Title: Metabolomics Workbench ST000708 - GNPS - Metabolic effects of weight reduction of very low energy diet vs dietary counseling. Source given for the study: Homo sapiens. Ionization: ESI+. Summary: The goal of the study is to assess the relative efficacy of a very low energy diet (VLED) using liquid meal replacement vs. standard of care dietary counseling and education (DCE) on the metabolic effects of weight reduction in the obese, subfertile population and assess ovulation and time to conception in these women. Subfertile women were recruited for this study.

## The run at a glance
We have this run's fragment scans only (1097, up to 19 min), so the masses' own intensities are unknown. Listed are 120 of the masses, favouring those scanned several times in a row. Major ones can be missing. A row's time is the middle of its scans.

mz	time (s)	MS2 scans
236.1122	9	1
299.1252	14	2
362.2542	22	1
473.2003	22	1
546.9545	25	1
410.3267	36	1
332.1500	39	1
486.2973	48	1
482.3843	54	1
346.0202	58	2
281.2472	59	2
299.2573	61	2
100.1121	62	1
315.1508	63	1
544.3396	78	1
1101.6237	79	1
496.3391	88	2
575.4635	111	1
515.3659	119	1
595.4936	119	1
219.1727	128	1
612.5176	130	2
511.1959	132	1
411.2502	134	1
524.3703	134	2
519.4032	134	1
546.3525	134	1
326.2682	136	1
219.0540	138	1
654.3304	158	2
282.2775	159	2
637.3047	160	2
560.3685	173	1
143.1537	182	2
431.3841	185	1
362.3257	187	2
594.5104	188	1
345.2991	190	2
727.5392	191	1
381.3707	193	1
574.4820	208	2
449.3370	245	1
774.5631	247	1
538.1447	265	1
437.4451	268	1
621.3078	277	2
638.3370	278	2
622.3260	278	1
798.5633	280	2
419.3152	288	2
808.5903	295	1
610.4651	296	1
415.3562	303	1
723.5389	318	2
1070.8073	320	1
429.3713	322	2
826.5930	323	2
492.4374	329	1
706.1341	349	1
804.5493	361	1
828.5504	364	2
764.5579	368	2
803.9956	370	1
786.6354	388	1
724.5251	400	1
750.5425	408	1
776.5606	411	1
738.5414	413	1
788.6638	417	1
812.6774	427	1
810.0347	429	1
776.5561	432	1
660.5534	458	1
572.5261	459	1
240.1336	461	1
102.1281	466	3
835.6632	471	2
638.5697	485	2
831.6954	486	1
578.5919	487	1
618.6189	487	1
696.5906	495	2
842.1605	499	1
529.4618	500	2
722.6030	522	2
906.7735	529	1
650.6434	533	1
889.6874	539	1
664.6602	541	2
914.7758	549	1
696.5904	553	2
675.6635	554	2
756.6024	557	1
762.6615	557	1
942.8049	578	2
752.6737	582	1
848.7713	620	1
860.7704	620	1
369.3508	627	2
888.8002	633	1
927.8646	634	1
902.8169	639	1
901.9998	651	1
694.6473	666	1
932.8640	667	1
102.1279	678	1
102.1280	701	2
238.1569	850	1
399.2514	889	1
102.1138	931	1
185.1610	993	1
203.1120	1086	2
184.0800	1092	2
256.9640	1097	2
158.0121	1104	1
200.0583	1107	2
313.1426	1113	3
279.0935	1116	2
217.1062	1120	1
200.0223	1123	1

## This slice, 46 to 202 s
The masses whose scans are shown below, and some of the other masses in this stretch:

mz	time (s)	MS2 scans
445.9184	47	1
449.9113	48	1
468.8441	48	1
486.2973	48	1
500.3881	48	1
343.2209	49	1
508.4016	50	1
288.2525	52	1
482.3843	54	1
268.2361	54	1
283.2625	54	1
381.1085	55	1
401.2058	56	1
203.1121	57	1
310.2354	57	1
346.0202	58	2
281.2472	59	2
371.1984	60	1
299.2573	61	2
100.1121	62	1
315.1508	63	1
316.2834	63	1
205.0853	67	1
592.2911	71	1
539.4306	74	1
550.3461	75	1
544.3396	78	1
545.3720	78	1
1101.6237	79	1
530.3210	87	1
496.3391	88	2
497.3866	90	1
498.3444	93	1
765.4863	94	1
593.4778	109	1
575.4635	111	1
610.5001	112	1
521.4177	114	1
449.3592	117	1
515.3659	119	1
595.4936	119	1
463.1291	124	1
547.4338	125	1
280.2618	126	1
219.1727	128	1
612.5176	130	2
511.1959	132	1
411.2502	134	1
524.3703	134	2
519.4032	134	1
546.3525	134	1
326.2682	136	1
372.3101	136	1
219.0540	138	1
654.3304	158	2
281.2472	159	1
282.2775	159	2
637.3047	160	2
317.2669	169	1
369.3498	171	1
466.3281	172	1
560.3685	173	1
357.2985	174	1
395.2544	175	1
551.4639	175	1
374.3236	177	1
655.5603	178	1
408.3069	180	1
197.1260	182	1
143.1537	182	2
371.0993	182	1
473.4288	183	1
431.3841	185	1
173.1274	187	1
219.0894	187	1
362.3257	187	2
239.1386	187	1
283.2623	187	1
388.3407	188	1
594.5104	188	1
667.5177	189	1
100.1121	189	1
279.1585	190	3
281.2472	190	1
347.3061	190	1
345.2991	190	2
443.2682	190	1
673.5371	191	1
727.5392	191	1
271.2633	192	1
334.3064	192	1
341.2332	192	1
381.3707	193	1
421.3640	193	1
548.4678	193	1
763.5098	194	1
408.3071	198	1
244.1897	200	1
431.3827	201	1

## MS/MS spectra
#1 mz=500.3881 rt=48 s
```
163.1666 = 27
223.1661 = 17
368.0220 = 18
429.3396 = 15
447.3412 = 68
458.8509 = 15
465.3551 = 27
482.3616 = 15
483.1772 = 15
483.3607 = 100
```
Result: Tentative formulas, best first: C27H54N3O3S+, score 0.17. Neutral losses: NH3 to 483.3607.

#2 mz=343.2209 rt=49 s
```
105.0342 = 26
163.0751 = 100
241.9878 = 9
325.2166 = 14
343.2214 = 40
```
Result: Tentative formulas, best first: C17H31N2O5+, score 0.12.

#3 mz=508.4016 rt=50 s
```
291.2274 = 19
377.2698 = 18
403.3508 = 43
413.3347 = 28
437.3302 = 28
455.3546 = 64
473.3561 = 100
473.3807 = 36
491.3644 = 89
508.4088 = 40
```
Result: Ion formula probably C30H54NO5+. The call may need more than this one scan.

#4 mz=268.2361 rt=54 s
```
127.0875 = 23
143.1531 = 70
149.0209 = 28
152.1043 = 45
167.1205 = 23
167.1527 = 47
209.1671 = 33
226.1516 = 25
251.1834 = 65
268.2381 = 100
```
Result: Small ions: 143.1531 C8H19N2+.

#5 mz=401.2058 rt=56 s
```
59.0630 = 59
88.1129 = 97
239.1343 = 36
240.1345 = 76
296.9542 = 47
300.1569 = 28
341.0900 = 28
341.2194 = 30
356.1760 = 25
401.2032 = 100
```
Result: Small ions: 88.1129 C5H14N+.

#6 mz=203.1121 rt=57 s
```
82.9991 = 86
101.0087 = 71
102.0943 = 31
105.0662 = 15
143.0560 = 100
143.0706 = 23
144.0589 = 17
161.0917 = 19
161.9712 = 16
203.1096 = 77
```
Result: Unassigned.

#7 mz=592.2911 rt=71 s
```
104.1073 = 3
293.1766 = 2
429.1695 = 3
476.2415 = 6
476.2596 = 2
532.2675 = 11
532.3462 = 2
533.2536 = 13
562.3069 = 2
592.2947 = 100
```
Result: Neutral losses: C2H4O2 to 532.2675. Small ions: 104.1073 C5H14NO+. Often a marker: 104.1073 (choline); isomers are possible.

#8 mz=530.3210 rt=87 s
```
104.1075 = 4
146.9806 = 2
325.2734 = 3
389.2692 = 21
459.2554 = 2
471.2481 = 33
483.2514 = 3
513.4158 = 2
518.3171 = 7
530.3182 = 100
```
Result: Ion formula C25H50NNaO7P+; adduct and structure open. A better scan would help confirm this.
Assigned peaks:
  m/z 104.1075 C5H14NO+
  m/z 146.9806 C2H5NaO4P+
  m/z 325.2734 C20H37O3+
  m/z 389.2692 C24H37O4+
  m/z 471.2481 C22H41NaO7P+
  m/z 530.3182 C25H50NNaO7P+ precursor

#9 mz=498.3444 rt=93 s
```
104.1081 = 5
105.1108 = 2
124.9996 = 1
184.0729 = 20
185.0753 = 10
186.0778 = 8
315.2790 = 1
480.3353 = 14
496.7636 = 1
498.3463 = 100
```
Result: Ion formula probably C24H51NO7P+. The selected precursor is its M+2 isotope peak.

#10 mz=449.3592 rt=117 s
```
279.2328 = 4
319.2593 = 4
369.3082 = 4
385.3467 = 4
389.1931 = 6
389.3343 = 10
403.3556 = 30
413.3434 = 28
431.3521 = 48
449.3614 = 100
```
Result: Ion formula probably C28H49O4+. Another ion of the same compound would help confirm this.
Assigned peaks:
  m/z 279.2328 C18H31O2+
  m/z 385.3467 C27H45O+
  m/z 403.3556 C27H47O2+
  m/z 413.3434 C28H45O2+
  m/z 431.3521 C28H47O3+
  m/z 449.3614 C28H49O4+ precursor

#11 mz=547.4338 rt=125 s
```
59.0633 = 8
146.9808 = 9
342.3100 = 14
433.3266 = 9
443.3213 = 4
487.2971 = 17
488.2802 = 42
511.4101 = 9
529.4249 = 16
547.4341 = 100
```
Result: Neutral losses: H2O to 529.4249, 2 H2O to 511.4101.

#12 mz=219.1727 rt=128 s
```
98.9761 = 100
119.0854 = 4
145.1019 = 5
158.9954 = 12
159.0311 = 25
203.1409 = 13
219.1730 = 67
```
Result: Ion formula probably C15H23O+. The call may need more than this one scan. Some main peaks are unassigned, so the spectrum may be mixed.

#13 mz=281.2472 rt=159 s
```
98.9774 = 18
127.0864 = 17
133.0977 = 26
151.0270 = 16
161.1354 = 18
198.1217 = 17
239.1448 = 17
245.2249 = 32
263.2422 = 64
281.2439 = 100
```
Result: Neutral losses: 2 H2O to 245.2249.

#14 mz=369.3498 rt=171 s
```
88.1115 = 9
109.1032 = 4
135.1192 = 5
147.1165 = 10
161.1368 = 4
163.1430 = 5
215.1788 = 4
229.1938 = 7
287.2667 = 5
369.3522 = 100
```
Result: Ion formula probably C27H45+.

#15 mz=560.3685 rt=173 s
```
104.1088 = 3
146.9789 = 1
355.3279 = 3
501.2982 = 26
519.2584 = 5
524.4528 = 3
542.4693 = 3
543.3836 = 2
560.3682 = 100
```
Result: Ion formula C27H56NNaO7P+; adduct and structure open. A better scan would help confirm this.

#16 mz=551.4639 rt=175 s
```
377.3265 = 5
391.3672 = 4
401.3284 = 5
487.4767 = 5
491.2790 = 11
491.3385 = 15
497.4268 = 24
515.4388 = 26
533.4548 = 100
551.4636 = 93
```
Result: Neutral losses: H2O to 533.4548.

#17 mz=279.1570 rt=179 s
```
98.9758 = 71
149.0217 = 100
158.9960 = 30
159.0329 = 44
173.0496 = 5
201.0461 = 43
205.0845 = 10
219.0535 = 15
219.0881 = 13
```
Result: Probably not a sample metabolite as such: calcium adduct ion, CaC10H27N2O4+.

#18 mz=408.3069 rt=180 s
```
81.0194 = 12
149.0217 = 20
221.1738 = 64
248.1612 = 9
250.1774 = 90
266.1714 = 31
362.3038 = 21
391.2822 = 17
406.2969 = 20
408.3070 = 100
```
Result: Ion formula probably C24H42NO4+. A better scan would help confirm this.

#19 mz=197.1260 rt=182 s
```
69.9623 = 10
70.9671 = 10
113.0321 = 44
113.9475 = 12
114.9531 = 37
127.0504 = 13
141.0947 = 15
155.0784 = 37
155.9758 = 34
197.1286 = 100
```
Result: Neutral losses: C3H6 to 155.0784.

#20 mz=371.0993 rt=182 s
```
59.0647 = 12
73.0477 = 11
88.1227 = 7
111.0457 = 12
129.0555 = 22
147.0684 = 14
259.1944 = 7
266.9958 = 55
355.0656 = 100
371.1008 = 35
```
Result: Reads as siloxane background ion.

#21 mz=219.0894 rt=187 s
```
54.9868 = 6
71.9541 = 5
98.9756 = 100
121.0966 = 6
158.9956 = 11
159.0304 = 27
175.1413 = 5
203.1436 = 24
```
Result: Reads as metal adduct ion.

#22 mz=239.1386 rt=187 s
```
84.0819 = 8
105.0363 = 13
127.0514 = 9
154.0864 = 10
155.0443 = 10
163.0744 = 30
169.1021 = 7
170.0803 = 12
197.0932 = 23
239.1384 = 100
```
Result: Ion formula probably C12H19N2O3+. Another ion of the same compound would help confirm this.

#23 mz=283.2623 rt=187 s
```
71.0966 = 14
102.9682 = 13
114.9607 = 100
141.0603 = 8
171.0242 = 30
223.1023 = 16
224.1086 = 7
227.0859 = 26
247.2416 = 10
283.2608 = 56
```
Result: Ion formula probably C18H35O2+. A better scan would help confirm this.

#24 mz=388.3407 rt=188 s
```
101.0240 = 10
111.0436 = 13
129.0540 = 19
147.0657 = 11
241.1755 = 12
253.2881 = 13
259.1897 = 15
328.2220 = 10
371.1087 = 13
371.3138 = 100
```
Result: Likely Di(2-ethylhexyl) adipate, CCCCC(CC)COC(=O)CCCCC(=O)OCC(CC)CCCC (C22H42O4, [M+NH4]+). Likely class: Fatty Acyls.
Assigned peaks:
  m/z 101.0240 C4H5O3+
  m/z 111.0436 C6H7O2+
  m/z 129.0540 C6H9O3+
  m/z 147.0657 C6H11O4+
  m/z 253.2881 C18H37+
  m/z 259.1897 C14H27O4+ (*OC(=O)CCCCC(=O)OCC(CC)CCCC)
  m/z 371.3138 C22H43O4+
Candidates for C22H42O4 [M+NH4]+, with the chance of each:
  0.79 Di(2-ethylhexyl) adipate, CCCCC(CC)COC(=O)CCCCC(=O)OCC(CC)CCCC
  0.07 Dioctyl adipate, CCCCCCCCOC(=O)CCCCC(=O)OCCCCCCCC
  0.14 other

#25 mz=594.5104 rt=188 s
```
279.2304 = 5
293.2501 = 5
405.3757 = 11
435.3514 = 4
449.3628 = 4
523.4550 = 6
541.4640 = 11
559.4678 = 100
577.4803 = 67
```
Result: Ion C36H68NO5+, likely [M+NH4]+ of C36H64O5; structure open.
Assigned peaks:
  m/z 279.2304 C18H31O2+
  m/z 449.3628 C28H49O4+
  m/z 541.4640 C36H61O3+
  m/z 559.4678 C36H63O4+
  m/z 577.4803 C36H65O5+

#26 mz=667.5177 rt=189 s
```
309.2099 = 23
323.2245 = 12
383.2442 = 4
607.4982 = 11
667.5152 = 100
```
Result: Tentative formulas, best first: C36H77O6P2+, score 0.19. Neutral losses: C2H4O2 to 607.4982.

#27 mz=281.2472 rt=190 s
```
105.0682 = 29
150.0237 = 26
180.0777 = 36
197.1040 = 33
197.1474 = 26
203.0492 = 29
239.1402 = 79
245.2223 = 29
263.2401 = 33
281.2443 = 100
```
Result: No confident match or formula.

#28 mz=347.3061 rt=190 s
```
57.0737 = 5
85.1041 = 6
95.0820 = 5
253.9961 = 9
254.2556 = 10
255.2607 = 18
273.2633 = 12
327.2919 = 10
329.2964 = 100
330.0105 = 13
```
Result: Ion C20H44O2P+, likely [M+H]+ of C20H43O2P; structure open.
Candidates for C20H43O2P [M+H]+, with the chance of each:
  0.39 didecylphosphinic acid, CCCCCCCCCCP(=O)(O)CCCCCCCCCC
  0.07 8-dihexylphosphoryloctan-1-ol, CCCCCCP(=O)(CCCCCC)CCCCCCCCO
  0.04 1-[methyl(undecan-2-yl)phosphoryl]octan-2-ol, CCCCCCCCCC(C)P(C)(=O)CC(O)CCCCCC
  0.50 other

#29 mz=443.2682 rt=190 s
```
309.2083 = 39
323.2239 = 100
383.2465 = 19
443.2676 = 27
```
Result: Tentative formulas, best first: C20H45O6P2+, score 0.25. Neutral losses: C2H4O2 to 383.2465.

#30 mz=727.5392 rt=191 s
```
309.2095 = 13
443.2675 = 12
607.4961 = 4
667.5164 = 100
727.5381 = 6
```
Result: Tentative formulas, best first: C40H76N2O7P+, score 0.12. Neutral losses: C2H4O2 to 667.5164.

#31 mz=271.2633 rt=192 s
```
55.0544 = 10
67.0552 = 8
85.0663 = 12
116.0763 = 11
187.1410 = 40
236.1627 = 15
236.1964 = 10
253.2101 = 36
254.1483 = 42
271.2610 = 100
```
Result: Ion formula probably C17H35O2+. A better scan would help confirm this.

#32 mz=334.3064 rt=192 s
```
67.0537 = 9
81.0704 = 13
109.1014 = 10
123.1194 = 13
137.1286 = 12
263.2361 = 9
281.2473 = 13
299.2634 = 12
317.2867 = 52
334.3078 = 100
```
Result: Small ions: 109.1014 C8H13+, 81.0704 C6H9+, 67.0537 C5H7+.

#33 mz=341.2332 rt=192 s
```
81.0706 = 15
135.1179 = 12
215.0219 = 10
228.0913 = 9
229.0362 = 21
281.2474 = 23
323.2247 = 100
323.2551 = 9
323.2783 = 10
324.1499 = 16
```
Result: Ion formula probably C19H33O5+. The call may need more than this one scan.

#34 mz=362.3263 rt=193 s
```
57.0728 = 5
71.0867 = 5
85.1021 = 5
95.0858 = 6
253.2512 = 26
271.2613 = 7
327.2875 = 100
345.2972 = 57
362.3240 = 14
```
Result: Probably MG 17:0, C20H40O4, as [M+NH4]+.
Assigned peaks:
  m/z 85.1021 C6H13+
  m/z 95.0858 C7H11+
  m/z 253.2512 C17H33O+
  m/z 271.2613 C17H35O2+
  m/z 327.2875 C20H39O3+
  m/z 345.2972 C20H41O4+
  m/z 362.3240 C20H44NO4+ precursor

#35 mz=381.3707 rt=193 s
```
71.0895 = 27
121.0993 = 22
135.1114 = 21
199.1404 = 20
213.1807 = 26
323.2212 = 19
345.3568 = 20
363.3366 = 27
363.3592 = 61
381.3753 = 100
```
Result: Ion formula probably C25H49O2+. A better scan would help confirm this.

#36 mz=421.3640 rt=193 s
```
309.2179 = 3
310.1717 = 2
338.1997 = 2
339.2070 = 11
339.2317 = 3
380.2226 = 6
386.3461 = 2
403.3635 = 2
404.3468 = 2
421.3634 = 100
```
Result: Ion formula probably C25H50NaO3+. Another ion of the same compound would help confirm this.

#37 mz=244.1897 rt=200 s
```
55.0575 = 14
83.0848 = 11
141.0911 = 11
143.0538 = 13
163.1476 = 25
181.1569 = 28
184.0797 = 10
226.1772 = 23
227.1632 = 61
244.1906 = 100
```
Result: Ion formula C13H26NO3+; adduct and structure open. A better scan would help confirm this.

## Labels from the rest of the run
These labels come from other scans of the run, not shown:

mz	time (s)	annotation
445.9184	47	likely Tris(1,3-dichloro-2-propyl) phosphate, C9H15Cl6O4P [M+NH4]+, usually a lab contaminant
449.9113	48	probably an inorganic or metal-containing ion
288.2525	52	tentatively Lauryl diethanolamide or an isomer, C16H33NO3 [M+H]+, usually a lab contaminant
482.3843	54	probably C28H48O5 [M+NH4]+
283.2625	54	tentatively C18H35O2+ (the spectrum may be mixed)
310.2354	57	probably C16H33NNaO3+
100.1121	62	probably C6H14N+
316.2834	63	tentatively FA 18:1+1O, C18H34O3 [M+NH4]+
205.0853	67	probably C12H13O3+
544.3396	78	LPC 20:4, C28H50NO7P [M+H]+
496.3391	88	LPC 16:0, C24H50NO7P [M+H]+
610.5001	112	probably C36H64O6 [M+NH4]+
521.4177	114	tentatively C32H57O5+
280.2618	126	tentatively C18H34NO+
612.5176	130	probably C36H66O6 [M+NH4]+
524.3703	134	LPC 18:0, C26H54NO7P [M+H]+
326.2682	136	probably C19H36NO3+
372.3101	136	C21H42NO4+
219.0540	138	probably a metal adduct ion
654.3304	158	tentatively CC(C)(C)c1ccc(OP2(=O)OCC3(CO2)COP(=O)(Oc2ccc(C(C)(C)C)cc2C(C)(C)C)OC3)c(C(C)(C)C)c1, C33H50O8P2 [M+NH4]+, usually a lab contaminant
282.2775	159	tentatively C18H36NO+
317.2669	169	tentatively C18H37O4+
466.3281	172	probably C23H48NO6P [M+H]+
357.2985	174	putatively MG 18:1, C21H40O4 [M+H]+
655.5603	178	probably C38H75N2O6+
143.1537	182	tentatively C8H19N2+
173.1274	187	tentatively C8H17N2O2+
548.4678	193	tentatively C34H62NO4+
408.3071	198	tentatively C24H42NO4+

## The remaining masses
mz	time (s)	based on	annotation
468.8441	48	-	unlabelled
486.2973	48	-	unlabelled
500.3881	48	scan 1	unlabelled
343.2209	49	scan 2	unlabelled
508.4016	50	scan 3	tentatively C30H54NO5+
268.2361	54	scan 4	unlabelled
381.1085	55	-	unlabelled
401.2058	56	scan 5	unlabelled
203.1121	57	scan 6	unlabelled
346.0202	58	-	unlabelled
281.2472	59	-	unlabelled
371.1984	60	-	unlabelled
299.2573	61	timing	probably [M+H]+ of the molecule that gives 316.2834 (tentatively FA 18:1+1O)
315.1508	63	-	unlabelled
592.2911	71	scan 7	unlabelled
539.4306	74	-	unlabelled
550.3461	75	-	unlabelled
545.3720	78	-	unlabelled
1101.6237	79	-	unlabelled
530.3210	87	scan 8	probably C25H50NNaO7P+
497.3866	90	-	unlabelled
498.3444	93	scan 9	perhaps an isotope peak of C24H51NO7P+
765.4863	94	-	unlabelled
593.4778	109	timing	probably [M+H]+ of the molecule that gives 610.5001 (C36H64O6)
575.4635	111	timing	probably [M+H-H2O]+ of the molecule that gives 610.5001 (C36H64O6)
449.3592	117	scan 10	tentatively C28H49O4+
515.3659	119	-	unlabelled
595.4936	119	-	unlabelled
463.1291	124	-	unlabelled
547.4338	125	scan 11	unlabelled
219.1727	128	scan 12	tentatively C15H23O+ (the spectrum may be mixed)
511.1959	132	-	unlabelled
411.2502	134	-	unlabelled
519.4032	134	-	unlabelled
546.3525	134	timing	probably [M+Na]+ of the molecule that gives 524.3703 (LPC 18:0)
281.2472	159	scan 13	unlabelled
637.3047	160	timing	probably [M+H]+ of the molecule that gives 654.3304 (C33H50O8P2), usually a lab contaminant
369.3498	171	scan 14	tentatively C27H45+
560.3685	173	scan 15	probably C27H56NNaO7P+
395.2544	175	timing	probably [M+K]+ of the molecule that gives 357.2985 (putatively MG 18:1)
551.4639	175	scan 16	unlabelled
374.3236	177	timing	probably [M+NH4]+ of the molecule that gives 357.2985 (putatively MG 18:1)
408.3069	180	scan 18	tentatively C24H42NO4+
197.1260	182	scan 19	unlabelled
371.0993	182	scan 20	probably a siloxane background ion
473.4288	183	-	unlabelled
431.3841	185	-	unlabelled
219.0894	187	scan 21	probably a metal adduct ion
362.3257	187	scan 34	likely MG 17:0, C20H40O4 [M+NH4]+
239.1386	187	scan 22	tentatively C12H19N2O3+
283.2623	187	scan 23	tentatively C18H35O2+
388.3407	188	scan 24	likely Di(2-ethylhexyl) adipate, C22H42O4 [M+NH4]+, usually a lab contaminant
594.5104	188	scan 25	probably C36H64O5 [M+NH4]+
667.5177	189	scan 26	unlabelled
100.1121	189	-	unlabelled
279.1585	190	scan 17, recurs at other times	probably a calcium adduct ion (perhaps background, or a peak's tail)
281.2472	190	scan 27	unlabelled
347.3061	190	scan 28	probably C20H43O2P [M+H]+
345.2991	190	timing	probably [M+H]+ of the molecule that gives 362.3257 (likely MG 17:0)
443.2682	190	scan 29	unlabelled
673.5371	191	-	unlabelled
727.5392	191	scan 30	unlabelled
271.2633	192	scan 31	tentatively C17H35O2+
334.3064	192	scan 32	unlabelled
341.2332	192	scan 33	tentatively C19H33O5+
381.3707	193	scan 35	tentatively C25H49O2+
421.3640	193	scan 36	tentatively C25H50NaO3+
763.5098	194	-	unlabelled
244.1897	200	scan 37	probably C13H26NO3+
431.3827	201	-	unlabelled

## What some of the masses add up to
- At 63 s, 2 masses probably come from one molecule, tentatively FA 18:1+1O (C18H34O3): 316.2834 [M+NH4]+ and 299.2573 [M+H]+.
- At 112 s, 3 masses probably come from one molecule, C36H64O6: 610.5001 [M+NH4]+, 593.4778 [M+H]+ and 575.4635 [M+H-H2O]+.
- At 134 s, 2 masses probably come from one molecule, LPC 18:0 (C26H54NO7P): 524.3703 [M+H]+ and 546.3525 [M+Na]+.
- At 158 s, 2 masses probably come from one molecule, tentatively CC(C)(C)c1ccc(OP2(=O)OCC3(CO2)COP(=O)(Oc2ccc(C(C)(C)C)cc2C(C)(C)C)OC3)c(C(C)(C)C)c1 (C33H50O8P2), usually a lab contaminant: 654.3304 [M+NH4]+ and 637.3047 [M+H]+.
- At 174 s, 3 masses probably come from one molecule, putatively MG 18:1 (C21H40O4): 357.2985 [M+H]+, 374.3236 [M+NH4]+ and 395.2544 [M+K]+.
- At 187 s, 2 masses probably come from one molecule, likely MG 17:0 (C20H40O4): 362.3257 [M+NH4]+ and 345.2991 [M+H]+.